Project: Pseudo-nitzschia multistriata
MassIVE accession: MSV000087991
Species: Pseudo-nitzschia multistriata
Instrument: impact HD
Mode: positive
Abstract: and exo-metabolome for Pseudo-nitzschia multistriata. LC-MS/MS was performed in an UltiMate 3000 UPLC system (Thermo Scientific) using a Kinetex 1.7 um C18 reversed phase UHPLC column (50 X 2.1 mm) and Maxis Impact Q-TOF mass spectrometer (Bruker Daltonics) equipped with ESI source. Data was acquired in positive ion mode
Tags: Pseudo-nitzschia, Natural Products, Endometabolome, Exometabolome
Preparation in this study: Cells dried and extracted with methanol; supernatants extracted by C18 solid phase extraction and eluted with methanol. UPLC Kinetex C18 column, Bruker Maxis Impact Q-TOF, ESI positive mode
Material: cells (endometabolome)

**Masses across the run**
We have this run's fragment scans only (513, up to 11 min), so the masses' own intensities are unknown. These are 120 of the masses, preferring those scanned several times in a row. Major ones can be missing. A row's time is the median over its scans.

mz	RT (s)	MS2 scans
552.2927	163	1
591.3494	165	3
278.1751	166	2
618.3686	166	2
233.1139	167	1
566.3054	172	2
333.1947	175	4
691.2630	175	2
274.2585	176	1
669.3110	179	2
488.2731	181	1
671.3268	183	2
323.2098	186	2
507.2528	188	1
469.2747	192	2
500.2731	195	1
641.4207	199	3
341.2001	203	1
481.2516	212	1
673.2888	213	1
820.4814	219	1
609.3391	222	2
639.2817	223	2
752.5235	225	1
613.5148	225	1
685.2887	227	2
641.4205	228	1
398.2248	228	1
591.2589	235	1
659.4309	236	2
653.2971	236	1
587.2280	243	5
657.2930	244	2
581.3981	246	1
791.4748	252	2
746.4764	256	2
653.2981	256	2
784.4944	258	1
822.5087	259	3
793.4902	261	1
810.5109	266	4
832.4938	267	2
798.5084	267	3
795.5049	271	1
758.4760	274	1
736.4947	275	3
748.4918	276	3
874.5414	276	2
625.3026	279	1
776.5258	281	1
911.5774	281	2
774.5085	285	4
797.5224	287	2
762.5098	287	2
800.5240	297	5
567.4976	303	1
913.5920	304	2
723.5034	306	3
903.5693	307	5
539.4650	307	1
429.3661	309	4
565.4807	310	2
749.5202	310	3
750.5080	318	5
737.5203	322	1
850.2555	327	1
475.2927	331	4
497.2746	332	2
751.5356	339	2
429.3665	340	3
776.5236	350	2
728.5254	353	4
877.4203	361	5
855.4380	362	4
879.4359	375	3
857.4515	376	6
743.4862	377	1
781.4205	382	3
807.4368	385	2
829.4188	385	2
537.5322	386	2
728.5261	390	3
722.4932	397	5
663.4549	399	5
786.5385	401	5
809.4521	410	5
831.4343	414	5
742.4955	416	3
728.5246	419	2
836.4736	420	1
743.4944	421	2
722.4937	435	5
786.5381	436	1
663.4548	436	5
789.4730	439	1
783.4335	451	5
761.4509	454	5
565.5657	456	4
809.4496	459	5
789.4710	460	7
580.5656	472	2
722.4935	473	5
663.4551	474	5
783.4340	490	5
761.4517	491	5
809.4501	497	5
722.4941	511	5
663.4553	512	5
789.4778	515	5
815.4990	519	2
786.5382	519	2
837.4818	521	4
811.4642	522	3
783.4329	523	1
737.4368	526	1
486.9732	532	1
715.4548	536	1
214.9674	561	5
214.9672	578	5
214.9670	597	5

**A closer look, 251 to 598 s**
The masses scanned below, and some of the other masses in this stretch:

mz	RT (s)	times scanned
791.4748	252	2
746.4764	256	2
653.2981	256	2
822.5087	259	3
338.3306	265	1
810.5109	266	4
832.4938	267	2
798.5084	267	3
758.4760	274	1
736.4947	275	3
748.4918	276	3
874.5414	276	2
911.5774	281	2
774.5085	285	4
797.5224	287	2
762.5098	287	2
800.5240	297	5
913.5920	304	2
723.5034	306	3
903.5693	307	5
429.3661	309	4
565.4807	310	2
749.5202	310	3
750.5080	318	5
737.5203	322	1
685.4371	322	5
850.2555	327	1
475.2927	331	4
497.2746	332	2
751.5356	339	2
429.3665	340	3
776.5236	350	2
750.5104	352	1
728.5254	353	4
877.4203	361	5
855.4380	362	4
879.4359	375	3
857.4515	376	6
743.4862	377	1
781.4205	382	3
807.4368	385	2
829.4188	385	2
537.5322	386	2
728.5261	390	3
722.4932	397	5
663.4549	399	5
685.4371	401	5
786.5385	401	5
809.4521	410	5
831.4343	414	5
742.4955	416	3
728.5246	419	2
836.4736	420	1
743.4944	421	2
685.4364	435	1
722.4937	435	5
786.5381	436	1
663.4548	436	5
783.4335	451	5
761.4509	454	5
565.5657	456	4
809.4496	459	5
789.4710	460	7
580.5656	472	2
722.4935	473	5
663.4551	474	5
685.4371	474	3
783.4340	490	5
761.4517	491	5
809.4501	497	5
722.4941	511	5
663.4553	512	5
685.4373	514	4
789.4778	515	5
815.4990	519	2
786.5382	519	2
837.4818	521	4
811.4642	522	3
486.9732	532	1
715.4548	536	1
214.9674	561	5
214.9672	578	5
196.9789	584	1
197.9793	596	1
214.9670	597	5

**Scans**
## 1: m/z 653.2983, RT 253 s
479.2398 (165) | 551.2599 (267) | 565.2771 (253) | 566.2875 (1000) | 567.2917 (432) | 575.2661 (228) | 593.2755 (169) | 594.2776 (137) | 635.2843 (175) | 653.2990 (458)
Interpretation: C37H41N4O7+; most likely C37H40N4O7 as [M+H]+. No structure assigned.

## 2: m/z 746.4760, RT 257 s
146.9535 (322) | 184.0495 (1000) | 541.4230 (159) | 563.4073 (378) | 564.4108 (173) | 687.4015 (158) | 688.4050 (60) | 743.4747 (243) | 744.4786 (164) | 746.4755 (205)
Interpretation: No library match. Tentative formulas, best first: C40H70NNaO8P+ 0.11. Precursor loses C3H9N to 687.4015.

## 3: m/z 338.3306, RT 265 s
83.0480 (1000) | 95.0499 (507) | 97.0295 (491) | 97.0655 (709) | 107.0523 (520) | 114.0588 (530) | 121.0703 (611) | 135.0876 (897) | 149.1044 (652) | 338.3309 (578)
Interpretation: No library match. No confident formula.

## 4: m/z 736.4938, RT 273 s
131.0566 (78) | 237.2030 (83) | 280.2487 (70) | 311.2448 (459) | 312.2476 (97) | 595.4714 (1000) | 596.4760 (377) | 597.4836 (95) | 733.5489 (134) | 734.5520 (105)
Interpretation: Level 3: PE 36:6 | C41H70NO8P | [M+H]+.
Annotated peaks: 595.4714 C39H63O4+

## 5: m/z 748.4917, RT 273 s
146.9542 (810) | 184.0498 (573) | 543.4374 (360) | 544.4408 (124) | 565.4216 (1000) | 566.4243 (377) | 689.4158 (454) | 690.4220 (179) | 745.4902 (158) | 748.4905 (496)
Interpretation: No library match. Tentative formulas, best first: C40H72NNaO8P+ 0.11. Precursor loses C3H9N to 689.4158.

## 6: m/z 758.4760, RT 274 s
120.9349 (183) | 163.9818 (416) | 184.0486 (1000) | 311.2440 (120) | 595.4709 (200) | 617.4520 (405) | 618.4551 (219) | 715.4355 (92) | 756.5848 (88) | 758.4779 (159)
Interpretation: Elutes with scan 4, and the two masses fit one molecule, C41H70NO8P, as [M+H]+ there and [M+Na]+ here. A weak lead: PE 36:6, C41H70NO8P, [M+Na]+. This ion alone may not settle the call.

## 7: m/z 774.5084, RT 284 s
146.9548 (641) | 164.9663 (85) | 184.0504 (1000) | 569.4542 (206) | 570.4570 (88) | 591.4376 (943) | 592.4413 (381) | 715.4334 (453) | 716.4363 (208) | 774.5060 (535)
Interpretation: Best ion formula, uncertain: C42H74NNaO8P+. The call may need more than this one scan.
Annotated peaks: 715.4334 C39H65NaO8P+ (loss of C3H9N)

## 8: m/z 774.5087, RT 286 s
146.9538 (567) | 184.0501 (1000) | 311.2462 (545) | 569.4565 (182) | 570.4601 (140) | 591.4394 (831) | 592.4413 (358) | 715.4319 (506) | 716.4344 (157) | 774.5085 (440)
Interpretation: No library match. No confident formula. Precursor loses C3H9N to 715.4319.

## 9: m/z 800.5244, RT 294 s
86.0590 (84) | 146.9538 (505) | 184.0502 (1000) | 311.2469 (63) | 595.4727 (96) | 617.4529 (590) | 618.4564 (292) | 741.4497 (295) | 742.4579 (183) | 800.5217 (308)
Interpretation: Best ion formula, uncertain: C44H76NNaO8P+.
Annotated peaks: 595.4727 C39H63O4+ | 800.5217 C44H76NNaO8P+ precursor

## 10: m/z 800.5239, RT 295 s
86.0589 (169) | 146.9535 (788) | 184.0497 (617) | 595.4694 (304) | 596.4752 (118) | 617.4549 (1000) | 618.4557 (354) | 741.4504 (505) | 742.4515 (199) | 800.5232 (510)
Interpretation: Best ion formula, uncertain: C44H76NNaO8P+. Likely class: Glycerophospholipids.

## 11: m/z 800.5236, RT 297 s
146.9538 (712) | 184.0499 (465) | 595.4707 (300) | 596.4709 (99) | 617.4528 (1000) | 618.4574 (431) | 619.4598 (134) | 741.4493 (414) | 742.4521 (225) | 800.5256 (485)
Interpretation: Best ion formula, uncertain: C44H76NNaO8P+. Likely class: Glycerophospholipids.
Annotated peaks: 742.4521 C41H68NaO8P+• | 800.5256 C44H76NNaO8P+ precursor

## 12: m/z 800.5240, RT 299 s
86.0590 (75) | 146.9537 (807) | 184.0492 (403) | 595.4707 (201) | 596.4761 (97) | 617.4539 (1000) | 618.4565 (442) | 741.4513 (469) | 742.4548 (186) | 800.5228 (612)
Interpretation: Best ion formula, uncertain: C44H76NNaO8P+. Likely class: Glycerophospholipids.

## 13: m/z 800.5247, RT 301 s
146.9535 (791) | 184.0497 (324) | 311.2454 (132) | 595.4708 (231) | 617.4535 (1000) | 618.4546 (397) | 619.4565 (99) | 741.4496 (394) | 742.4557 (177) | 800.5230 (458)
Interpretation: Best ion formula, uncertain: C44H76NNaO8P+. Likely class: Glycerophospholipids.

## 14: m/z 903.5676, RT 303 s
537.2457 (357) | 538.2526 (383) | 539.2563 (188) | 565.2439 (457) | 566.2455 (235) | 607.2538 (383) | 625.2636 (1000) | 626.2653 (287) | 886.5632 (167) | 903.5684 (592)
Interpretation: Tentatively C=Cc1c(C)c2cc3nc(c4c5nc(cc6[nH]c(cc1[nH]2)c(C)c6CC)C(C)=C5C(=O)OC4(O)C(=O)OC)C(CCC(=O)OCC=C(C)CCCC(C)CCCC(C)CCCC(C)C)C3C or a related isomer (C55H74N4O7, [M+H]+). This scan alone may not settle the call.
Annotated peaks: 537.2457 C29H35N3O7+• | 565.2439 C33H33N4O5+ | 607.2538 C35H35N4O6+ | 625.2636 C35H37N4O7+ | 886.5632 C55H74N4O6+• | 903.5684 C55H75N4O7+ precursor

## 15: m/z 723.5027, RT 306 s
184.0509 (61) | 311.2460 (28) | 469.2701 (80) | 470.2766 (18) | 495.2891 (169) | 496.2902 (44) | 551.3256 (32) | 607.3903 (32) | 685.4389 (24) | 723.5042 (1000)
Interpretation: Best ion formula, uncertain: C39H72NaO10+. This scan alone may not settle the call.

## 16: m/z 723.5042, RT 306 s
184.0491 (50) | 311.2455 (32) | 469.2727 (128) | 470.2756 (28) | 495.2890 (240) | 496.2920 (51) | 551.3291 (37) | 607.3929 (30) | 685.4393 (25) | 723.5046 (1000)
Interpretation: Best ion formula, uncertain: C39H72NaO10+. This scan alone may not settle the call.

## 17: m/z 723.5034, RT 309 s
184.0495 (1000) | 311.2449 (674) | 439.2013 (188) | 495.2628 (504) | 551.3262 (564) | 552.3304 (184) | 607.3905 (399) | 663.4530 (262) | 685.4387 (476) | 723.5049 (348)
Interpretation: Best ion formula, uncertain: C39H72NaO10+. This scan alone may not settle the call. Some main peaks are unassigned, so the spectrum may be mixed.

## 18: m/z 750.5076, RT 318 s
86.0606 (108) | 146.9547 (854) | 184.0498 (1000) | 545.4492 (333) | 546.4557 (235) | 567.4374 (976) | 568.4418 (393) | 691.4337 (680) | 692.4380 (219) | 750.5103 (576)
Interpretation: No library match. No confident formula. Precursor loses C3H9N to 691.4337. Low-mass fragments fit 86.0606 C4H8NO+.

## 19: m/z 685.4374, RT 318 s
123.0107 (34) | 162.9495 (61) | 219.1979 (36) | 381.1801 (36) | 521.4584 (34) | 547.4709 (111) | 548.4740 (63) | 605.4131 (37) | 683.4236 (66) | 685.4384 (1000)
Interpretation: Best ion formula, uncertain: C42H63NaO4P+. This ion alone may not settle the call.

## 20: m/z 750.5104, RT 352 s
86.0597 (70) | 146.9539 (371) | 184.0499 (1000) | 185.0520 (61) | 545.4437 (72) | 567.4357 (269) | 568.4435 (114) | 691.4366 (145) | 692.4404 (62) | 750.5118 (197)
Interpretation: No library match. No confident formula. Precursor loses C3H9N to 691.4366. Low-mass fragments fit 86.0597 C4H8NO+.

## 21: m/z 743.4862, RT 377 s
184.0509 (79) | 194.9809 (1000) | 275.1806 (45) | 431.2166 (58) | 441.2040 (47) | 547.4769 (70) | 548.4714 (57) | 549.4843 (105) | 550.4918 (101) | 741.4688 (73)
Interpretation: Best ion formula, uncertain: C38H73NaO10P+.
Annotated peaks: 431.2166 C19H37NaO7P+ | 549.4843 C33H66NaO4+

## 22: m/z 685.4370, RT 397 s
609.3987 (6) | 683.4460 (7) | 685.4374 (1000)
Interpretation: Best ion formula, uncertain: C42H63NaO4P+. This ion alone may not settle the call.

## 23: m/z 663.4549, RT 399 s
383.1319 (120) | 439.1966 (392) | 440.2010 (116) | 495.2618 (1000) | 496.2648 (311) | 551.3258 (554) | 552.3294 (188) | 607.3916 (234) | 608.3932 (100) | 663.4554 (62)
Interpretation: The ion is C42H64O4P+. This scan alone may not settle the call.

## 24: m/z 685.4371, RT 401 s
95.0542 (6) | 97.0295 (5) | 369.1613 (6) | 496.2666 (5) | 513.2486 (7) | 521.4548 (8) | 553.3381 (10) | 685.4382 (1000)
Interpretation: Best ion formula, uncertain: C42H63NaO4P+. This ion alone may not settle the call.

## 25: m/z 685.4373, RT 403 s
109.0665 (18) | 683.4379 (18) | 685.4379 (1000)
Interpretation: The ion is C42H63NaO4P+. This ion alone may not settle the call.

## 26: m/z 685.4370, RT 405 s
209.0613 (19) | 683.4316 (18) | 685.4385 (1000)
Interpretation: The ion is C42H63NaO4P+. This ion alone may not settle the call.

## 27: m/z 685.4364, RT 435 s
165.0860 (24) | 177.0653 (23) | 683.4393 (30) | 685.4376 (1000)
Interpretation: The ion is C42H63NaO4P+. This ion alone may not settle the call.

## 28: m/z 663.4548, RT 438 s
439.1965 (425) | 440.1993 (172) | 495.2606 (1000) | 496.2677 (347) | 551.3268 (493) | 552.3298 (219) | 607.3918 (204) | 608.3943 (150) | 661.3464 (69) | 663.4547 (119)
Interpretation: The ion is C42H64O4P+. This scan alone may not settle the call. Some main peaks are unassigned, so the spectrum may be mixed.

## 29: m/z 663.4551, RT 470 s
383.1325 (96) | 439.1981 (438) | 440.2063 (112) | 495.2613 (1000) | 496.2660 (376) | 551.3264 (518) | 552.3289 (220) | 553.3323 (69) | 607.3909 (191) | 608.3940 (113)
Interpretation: The ion is C42H64O4P+. This scan alone may not settle the call.

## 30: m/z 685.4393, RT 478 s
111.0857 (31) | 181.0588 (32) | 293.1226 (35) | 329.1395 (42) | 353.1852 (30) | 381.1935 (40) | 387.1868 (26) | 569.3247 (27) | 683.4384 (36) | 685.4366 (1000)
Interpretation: Best ion formula, uncertain: C42H63NaO4P+. This ion alone may not settle the call.

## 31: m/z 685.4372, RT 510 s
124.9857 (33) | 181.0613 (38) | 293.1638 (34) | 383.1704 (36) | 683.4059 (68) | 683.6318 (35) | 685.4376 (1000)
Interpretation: The ion is C42H63NaO4P+. This ion alone may not settle the call.

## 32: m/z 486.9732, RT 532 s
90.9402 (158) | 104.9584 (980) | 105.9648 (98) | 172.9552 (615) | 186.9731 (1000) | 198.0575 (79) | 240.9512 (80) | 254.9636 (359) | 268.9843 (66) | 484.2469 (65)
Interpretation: Reads as inorganic or metal-containing ion.

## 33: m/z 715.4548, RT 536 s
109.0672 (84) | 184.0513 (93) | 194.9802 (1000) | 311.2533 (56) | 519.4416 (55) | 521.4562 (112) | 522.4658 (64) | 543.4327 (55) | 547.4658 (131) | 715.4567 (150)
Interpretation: Best ion formula, uncertain: C36H69NaO10P+. This ion alone may not settle the call.

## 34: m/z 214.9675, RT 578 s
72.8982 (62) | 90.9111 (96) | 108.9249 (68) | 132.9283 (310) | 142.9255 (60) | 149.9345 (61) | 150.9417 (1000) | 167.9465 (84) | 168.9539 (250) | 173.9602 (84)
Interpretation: Reads as inorganic or metal-containing ion.

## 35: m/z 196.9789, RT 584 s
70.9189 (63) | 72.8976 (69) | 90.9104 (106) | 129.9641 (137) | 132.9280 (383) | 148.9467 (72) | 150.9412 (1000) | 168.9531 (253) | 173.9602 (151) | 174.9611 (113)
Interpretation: Reads as inorganic or metal-containing ion.

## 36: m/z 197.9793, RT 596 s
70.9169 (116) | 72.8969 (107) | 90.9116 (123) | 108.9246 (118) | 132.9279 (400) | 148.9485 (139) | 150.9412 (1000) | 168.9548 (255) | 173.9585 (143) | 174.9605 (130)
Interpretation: Reads as inorganic or metal-containing ion.

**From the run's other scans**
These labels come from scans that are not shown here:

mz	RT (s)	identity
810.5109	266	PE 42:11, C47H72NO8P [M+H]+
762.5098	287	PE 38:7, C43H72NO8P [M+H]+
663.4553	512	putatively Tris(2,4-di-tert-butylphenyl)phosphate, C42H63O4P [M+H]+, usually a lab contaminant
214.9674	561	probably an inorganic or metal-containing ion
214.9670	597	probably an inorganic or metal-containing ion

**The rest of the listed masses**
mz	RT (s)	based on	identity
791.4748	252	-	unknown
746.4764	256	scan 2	unknown
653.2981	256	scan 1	probably C37H40N4O7 [M+H]+
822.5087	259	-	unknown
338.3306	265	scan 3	unknown
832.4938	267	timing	probably [M+Na]+ of the molecule that gives 810.5109 (PE 42:11)
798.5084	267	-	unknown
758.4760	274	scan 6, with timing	probably [M+Na]+ of the molecule that gives 736.4947 (PE 36:6)
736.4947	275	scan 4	PE 36:6, C41H70NO8P [M+H]+
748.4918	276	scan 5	unknown
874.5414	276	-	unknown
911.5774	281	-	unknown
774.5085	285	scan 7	tentatively C42H74NNaO8P+
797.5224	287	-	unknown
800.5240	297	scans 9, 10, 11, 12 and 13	tentatively C44H76NNaO8P+
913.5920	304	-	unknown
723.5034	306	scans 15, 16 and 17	tentatively C39H72NaO10+
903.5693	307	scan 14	tentatively C=Cc1c(C)c2cc3nc(c4c5nc(cc6[nH]c(cc1[nH]2)c(C)c6CC)C(C)=C5C(=O)OC4(O)C(=O)OC)C(CCC(=O)OCC=C(C)CCCC(C)CCCC(C)CCCC(C)C)C3C or an isomer, C55H74N4O7 [M+H]+
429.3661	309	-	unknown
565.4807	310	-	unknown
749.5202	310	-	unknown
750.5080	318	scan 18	unknown
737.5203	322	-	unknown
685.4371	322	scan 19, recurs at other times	tentatively C42H63NaO4P+ (perhaps background, or a peak's tail)
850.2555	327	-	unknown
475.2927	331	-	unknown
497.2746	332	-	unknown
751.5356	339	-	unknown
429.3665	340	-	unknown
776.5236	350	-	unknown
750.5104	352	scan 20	unknown
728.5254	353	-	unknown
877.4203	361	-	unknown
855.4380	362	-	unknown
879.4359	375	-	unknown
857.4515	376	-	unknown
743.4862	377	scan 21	tentatively C38H73NaO10P+
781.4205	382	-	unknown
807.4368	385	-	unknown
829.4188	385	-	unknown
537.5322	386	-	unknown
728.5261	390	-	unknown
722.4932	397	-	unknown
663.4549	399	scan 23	probably C42H64O4P+
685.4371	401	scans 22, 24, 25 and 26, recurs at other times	tentatively C42H63NaO4P+ (perhaps background, or a peak's tail)
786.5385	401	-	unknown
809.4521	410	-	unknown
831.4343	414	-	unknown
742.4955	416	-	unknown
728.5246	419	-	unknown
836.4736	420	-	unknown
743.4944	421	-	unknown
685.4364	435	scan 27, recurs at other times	probably C42H63NaO4P+ (perhaps background, or a peak's tail)
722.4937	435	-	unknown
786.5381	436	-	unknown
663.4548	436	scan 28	probably C42H64O4P+ (the spectrum may be mixed)
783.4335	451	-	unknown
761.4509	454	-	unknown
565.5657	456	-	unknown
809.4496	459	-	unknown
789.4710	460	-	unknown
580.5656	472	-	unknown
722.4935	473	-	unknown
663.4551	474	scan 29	probably C42H64O4P+
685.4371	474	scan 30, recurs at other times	tentatively C42H63NaO4P+ (perhaps background, or a peak's tail)
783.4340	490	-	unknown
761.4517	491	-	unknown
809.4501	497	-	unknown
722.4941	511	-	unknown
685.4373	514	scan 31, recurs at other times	probably C42H63NaO4P+ (perhaps background, or a peak's tail)
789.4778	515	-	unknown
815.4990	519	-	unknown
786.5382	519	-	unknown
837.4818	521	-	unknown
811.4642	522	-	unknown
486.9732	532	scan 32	probably an inorganic or metal-containing ion
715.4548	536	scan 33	tentatively C36H69NaO10P+
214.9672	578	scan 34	probably an inorganic or metal-containing ion
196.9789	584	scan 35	probably an inorganic or metal-containing ion
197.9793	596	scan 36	probably an inorganic or metal-containing ion

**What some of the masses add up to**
- At 266 s, 2 masses probably come from one molecule, PE 42:11 (C47H72NO8P): 810.5109 [M+H]+ and 832.4938 [M+Na]+.
- At 275 s, 2 masses probably come from one molecule, PE 36:6 (C41H70NO8P): 736.4947 [M+H]+ and 758.4760 [M+Na]+.